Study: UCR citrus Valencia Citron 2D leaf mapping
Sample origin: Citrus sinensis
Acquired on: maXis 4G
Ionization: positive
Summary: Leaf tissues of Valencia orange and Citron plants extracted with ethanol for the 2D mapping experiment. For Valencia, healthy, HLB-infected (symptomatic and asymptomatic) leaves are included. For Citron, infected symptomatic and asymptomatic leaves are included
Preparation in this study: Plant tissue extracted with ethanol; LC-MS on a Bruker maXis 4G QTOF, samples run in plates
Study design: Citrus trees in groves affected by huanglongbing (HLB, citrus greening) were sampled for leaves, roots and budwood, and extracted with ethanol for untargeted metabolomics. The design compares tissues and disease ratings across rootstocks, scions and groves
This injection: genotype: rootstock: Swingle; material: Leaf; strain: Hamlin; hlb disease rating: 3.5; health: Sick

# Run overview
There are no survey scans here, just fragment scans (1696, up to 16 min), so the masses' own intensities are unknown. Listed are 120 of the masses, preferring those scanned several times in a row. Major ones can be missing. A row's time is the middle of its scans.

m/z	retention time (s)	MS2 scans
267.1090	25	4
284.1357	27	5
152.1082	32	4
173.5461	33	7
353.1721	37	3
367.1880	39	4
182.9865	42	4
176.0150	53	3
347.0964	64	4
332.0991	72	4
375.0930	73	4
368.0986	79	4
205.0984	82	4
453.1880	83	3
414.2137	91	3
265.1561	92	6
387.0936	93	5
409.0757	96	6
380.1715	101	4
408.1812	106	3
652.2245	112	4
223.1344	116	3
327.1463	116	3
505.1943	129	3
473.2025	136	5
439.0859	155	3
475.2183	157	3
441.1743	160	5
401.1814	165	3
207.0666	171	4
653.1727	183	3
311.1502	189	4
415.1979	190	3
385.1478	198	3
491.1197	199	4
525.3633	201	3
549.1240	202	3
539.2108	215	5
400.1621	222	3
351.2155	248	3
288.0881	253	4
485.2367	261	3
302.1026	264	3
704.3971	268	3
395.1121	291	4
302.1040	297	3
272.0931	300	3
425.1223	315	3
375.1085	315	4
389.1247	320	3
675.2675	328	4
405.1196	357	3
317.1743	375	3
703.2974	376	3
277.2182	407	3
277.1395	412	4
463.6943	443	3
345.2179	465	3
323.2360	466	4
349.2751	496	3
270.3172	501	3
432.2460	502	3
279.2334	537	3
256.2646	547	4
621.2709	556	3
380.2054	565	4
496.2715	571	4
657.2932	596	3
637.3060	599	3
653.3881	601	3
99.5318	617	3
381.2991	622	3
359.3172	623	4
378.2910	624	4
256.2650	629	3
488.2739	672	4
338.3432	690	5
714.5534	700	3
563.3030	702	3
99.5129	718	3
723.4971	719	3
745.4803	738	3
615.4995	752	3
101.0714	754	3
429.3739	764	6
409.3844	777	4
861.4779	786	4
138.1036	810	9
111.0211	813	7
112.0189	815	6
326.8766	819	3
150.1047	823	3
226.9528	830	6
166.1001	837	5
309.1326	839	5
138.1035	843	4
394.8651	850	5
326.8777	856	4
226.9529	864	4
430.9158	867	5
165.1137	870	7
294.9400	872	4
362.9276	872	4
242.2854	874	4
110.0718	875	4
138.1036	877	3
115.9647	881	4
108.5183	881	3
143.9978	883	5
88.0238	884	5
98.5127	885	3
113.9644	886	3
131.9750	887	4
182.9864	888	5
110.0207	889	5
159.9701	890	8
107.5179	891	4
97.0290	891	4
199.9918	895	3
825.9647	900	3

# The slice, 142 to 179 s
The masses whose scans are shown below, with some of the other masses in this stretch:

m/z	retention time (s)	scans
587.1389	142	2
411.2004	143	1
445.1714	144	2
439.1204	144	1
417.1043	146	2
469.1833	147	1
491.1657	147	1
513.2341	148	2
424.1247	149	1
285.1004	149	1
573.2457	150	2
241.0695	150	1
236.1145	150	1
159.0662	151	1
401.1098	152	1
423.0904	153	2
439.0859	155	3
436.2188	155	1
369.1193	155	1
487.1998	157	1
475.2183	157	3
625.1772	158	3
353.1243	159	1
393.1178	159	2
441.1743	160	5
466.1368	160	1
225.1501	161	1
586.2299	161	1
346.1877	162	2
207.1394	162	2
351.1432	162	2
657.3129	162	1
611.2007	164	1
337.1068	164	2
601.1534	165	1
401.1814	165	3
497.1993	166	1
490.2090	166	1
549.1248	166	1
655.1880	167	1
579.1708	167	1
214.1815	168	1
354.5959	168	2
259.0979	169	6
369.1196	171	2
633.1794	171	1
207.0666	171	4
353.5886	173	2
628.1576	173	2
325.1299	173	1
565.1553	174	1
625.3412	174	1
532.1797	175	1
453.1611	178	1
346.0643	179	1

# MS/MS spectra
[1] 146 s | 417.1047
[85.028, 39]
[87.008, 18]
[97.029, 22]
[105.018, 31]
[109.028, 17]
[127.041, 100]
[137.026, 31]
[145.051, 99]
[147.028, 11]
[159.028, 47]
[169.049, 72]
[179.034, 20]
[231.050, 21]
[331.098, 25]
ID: Likely formula C17H20O12 ([M+H]+, ion C17H21O12+). Confidence 0.95.
Peaks: 85.028 C4H5O2+; 87.008 C3H3O3+; 97.029 C5H5O2+; 105.018 C3H5O4+; 109.028 C6H5O2+; 147.028 C5H7O5+; 159.028 C6H7O5+; 169.049 C8H9O4+; 179.034 C9H7O4+; 231.050 C9H11O7+

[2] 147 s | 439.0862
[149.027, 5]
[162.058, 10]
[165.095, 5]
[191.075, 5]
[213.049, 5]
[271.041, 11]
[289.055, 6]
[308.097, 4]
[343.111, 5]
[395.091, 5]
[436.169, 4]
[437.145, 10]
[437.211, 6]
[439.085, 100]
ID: The ion is C17H20NaO12+. This scan alone may not settle the call.

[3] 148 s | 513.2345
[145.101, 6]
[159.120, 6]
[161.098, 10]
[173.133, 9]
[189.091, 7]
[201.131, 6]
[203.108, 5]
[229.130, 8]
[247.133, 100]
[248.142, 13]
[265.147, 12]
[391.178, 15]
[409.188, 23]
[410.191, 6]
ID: Likely formula C25H36O11 ([M+H]+, ion C25H37O11+). Confidence 0.82.
Peaks: 145.101 C11H13+; 173.133 C13H17+; 189.091 C12H13O2+; 203.108 C13H15O2+; 247.133 C15H19O3+; 391.178 C21H27O7+; 409.188 C21H29O8+

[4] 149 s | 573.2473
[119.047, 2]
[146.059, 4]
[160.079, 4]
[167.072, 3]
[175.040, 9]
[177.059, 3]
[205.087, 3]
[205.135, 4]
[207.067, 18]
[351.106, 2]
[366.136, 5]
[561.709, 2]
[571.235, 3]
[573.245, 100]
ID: Best ion formula, uncertain: C29H37N2O10+. This scan alone may not settle the call. Confidence 0.71.
Peaks: 146.059 C9H8NO+; 175.040 C10H7O3+; 205.087 C12H13O3+; 205.135 C12H17N2O+; 207.067 C11H11O4+; 366.136 C21H20NO5+; 573.245 C29H37N2O10+ precursor

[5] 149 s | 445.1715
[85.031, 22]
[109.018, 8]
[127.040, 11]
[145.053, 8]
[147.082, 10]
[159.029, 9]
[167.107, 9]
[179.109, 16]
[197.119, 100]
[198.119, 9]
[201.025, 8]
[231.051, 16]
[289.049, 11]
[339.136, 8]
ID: Likely formula C20H28O11 ([M+H]+, ion C20H29O11+). This scan alone may not settle the call. Confidence 0.72.
Peaks: 147.082 C10H11O+; 159.029 C6H7O5+; 167.107 C10H15O2+; 197.119 C11H17O3+; 231.051 C9H11O7+

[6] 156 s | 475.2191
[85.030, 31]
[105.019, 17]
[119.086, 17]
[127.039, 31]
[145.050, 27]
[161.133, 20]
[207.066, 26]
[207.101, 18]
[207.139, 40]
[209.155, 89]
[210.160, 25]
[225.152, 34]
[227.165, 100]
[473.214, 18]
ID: Best ion formula, uncertain: C22H35O11+. Confidence 0.58.
Peaks: 85.030 C4H5O2+; 105.019 C3H5O4+; 119.086 C9H11+; 127.039 C6H7O3+; 145.050 C6H9O4+; 161.133 C12H17+; 207.066 C11H11O4+; 207.101 C12H15O3+; 207.139 C13H19O2+; 209.155 C13H21O2+; 227.165 C13H23O3+

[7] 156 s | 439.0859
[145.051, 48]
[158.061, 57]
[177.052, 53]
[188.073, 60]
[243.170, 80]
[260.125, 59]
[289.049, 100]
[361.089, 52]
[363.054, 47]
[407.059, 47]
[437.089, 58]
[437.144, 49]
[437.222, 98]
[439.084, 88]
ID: The ion is C17H20NaO12+. This scan alone may not settle the call. Some main peaks are unassigned, so the spectrum may be mixed.

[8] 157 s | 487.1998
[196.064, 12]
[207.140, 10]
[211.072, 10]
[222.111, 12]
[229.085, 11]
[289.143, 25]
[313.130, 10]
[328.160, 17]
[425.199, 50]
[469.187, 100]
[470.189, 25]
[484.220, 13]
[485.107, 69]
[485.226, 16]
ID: Precursor loses H2O to 469.187.

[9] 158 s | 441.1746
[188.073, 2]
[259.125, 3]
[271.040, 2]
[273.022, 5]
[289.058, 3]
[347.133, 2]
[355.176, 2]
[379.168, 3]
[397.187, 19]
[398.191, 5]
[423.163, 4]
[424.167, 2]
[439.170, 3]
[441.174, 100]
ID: Best ion formula, uncertain: C19H30NaO10+. This scan alone may not settle the call.

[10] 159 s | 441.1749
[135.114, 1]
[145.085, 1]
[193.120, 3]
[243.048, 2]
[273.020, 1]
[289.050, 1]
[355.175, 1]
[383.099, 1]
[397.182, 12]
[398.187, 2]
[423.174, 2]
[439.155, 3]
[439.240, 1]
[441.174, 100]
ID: Best ion formula, uncertain: C19H30NaO10+. This scan alone may not settle the call. Confidence 0.71.
Peaks: 145.085 C7H13O3+; 193.120 C10H18NaO2+; 273.020 C8H10NaO9+; 289.050 C9H14NaO9+; 397.182 C18H30NaO8+ loss of CO2; 441.174 C19H30NaO10+ precursor

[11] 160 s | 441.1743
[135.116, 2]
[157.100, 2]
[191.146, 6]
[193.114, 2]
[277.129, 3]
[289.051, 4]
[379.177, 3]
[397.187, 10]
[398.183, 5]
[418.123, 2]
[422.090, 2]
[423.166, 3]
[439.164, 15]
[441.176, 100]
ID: Best ion formula, uncertain: C19H30NaO10+. This scan alone may not settle the call.

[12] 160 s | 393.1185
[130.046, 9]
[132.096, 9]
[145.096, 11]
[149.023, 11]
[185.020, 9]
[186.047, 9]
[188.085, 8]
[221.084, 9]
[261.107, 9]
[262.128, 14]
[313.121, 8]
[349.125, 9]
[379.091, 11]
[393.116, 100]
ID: Best ion formula, uncertain: C17H22NaO9+. This scan alone may not settle the call.

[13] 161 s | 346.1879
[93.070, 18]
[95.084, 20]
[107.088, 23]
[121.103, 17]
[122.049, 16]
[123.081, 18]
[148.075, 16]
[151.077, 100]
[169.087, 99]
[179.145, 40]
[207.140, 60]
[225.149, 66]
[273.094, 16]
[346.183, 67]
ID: Best ion formula, uncertain: C16H28NO7+. This ion alone may not settle the call.

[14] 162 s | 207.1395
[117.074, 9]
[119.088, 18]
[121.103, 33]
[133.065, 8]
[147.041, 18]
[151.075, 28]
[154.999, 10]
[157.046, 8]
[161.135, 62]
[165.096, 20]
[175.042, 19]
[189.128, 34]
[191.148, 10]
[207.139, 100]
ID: Best ion formula, uncertain: C13H19O2+.

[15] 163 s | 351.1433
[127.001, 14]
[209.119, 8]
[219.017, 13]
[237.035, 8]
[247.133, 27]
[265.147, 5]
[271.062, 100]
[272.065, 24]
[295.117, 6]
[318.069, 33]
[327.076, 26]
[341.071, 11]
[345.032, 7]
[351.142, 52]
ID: Best ion formula, uncertain: C16H24NaO7+. Some main peaks are unassigned, so the spectrum may be mixed.

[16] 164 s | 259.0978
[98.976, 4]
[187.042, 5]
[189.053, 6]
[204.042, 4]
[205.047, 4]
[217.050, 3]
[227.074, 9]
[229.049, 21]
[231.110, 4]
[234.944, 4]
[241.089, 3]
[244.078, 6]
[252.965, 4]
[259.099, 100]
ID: Precursor loses C3H6 to 217.050.

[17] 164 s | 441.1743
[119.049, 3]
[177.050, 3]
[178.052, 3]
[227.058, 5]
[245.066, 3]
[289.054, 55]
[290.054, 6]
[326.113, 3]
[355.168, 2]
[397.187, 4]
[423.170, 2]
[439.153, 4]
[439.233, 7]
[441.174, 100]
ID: Best ion formula, uncertain: C19H30NaO10+. This scan alone may not settle the call. Confidence 0.86.
Peaks: 119.049 C8H7O+; 245.066 C10H13O7+; 441.174 C19H30NaO10+ precursor

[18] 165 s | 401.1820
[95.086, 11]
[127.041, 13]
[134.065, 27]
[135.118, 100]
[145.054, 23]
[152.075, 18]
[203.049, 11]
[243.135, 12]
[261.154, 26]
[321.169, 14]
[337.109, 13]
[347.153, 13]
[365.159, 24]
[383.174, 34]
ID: Best ion formula, uncertain: C19H29O9+. This scan alone may not settle the call.

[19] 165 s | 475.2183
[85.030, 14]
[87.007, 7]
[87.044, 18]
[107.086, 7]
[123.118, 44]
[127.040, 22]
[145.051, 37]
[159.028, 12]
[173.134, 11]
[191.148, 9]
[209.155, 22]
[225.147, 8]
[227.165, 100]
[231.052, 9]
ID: Likely formula C22H34O11 ([M+H]+, ion C22H35O11+). Confidence 0.85.
Peaks: 87.007 C3H3O3+; 87.044 C4H7O2+; 107.086 C8H11+; 127.040 C6H7O3+; 145.051 C6H9O4+; 159.028 C6H7O5+; 209.155 C13H21O2+; 225.147 C13H21O3+; 227.165 C13H23O3+

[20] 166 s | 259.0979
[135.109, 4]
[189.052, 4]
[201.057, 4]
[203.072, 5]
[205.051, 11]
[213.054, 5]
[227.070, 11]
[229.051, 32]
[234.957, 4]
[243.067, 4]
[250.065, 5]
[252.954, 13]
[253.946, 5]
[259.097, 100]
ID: Best ion formula, uncertain: C15H15O4+. Confidence 0.86.
Candidates for C15H14O4 [M+H]+, with the chance of each: 0.26 Xanthoxyletin, COc1c2c(cc3oc(=O)ccc13)OC(C)(C)C=C2; 0.07 5-Methoxyseselin, COc1cc2c(c3oc(=O)ccc13)C=CC(C)(C)O2; 0.04 4-methoxy-8,8-dimethylpyrano[2,3-f]chromen-2-one, COc1cc(=O)oc2c3c(ccc12)OC(C)(C)C=C3; 0.03 5-methoxy-2,2-dimethylpyrano[3,2-h]chromen-9-one, COc1cc2ccc(=O)oc2c2c1C=CC(C)(C)O2; 0.60 none of these
Peaks: 203.072 C12H11O3+ loss of C3H4O; 205.051 C11H9O4+ loss of C4H6; 213.054 C13H9O3+ loss of C2H6O; 227.070 C14H11O3+ loss of CH4O; 229.051 C13H9O4+ loss of C2H6; 243.067 C14H11O4+ loss of CH4; 259.097 C15H15O4+ precursor

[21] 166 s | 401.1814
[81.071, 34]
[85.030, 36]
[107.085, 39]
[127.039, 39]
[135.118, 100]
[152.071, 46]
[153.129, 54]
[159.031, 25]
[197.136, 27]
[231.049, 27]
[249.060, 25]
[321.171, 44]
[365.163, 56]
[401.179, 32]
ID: Best ion formula, uncertain: C19H29O9+. This scan alone may not settle the call.

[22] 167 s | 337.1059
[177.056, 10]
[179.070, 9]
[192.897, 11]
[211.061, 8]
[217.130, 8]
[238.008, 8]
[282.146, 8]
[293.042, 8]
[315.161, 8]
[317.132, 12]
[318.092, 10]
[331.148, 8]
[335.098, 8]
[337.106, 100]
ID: Best ion formula, uncertain: C18H18NaO5+. This scan alone may not settle the call.

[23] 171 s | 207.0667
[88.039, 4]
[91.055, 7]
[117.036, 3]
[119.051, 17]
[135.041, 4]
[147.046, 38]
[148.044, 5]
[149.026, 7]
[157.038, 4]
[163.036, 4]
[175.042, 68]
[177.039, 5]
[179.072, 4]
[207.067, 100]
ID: The ion is C11H11O4+. This scan alone may not settle the call. Some main peaks are unassigned, so the spectrum may be mixed.

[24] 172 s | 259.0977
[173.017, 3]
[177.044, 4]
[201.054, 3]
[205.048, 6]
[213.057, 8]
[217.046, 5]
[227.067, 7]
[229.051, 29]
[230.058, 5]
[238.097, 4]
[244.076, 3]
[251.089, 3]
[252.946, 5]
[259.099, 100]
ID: Best ion formula, uncertain: C15H15O4+.

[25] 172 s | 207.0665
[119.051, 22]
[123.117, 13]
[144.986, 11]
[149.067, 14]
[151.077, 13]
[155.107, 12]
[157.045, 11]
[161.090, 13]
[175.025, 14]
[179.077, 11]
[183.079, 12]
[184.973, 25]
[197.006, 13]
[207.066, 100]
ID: The ion is C11H11O4+. This scan alone may not settle the call. Some main peaks are unassigned, so the spectrum may be mixed.

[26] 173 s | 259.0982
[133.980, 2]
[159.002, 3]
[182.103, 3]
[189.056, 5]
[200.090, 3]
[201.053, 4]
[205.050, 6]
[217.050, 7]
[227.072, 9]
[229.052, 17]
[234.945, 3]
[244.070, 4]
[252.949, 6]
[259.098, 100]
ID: The ion is C15H15O4+. This scan alone may not settle the call.

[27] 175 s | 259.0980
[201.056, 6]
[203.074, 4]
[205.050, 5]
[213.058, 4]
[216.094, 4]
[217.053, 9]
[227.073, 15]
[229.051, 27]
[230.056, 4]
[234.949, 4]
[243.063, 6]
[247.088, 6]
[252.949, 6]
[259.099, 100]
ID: Tentatively Xanthoxyletin, COc1c2c(cc3oc(=O)ccc13)OC(C)(C)C=C2 or a related isomer (C15H14O4, [M+H]+).

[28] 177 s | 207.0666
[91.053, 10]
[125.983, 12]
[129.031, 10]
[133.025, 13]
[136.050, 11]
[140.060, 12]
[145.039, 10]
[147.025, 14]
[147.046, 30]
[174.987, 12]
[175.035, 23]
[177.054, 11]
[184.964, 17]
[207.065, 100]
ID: The ion is C11H11O4+. This scan alone may not settle the call. Some main peaks are unassigned, so the spectrum may be mixed.

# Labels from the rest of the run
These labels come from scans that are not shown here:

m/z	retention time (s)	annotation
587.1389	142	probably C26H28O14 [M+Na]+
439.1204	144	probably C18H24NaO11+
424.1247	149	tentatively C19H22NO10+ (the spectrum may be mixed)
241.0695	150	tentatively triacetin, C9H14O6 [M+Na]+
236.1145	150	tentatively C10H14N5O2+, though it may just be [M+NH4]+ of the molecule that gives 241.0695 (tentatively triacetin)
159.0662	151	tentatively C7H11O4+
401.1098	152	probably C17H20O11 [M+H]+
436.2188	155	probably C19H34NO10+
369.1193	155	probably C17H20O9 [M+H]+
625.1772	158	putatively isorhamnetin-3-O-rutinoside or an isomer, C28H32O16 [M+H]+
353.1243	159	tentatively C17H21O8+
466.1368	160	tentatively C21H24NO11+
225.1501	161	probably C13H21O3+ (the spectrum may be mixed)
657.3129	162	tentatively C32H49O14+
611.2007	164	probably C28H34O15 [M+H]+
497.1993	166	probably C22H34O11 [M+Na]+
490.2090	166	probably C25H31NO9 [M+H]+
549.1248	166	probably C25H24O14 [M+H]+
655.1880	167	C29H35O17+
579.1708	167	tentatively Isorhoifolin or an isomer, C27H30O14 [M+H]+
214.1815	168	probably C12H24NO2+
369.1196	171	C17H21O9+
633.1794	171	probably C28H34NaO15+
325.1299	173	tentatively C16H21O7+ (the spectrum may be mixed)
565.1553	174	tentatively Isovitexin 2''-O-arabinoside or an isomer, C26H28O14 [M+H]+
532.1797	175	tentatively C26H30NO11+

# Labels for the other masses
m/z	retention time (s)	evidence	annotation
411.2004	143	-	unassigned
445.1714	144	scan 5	probably C20H28O11 [M+H]+
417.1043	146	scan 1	probably C17H20O12 [M+H]+
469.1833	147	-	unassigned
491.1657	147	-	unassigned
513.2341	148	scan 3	probably C25H36O11 [M+H]+
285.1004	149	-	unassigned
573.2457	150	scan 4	tentatively C29H37N2O10+
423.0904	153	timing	probably [M+Na]+ of the molecule that gives 401.1098 (C17H20O11)
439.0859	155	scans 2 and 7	probably C17H20NaO12+
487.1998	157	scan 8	unassigned
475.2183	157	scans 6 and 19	probably C22H34O11 [M+H]+
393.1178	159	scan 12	tentatively C17H22NaO9+
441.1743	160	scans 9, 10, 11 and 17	tentatively C19H30NaO10+
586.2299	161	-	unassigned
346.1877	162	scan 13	tentatively C16H28NO7+
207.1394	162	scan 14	tentatively C13H19O2+
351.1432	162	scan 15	tentatively C16H24NaO7+ (the spectrum may be mixed)
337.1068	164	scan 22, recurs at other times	tentatively C18H18NaO5+ (perhaps background, or a peak's tail)
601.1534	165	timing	probably [M+Na]+ of the molecule that gives 579.1708 (tentatively Isorhoifolin or an isomer)
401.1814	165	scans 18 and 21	tentatively C19H29O9+
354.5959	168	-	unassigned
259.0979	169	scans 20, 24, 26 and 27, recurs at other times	tentatively Xanthoxyletin or an isomer, C15H14O4 [M+H]+ (perhaps background, or a peak's tail)
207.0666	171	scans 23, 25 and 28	probably C11H11O4+ (the spectrum may be mixed)
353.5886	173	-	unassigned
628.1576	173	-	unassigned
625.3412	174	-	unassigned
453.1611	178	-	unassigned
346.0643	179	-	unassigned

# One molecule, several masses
- At 152 s, 2 masses probably come from one molecule, C17H20O11: 401.1098 [M+H]+ and 423.0904 [M+Na]+.
- At 167 s, 2 masses probably come from one molecule, tentatively Isorhoifolin or an isomer (C27H30O14): 579.1708 [M+H]+ and 601.1534 [M+Na]+.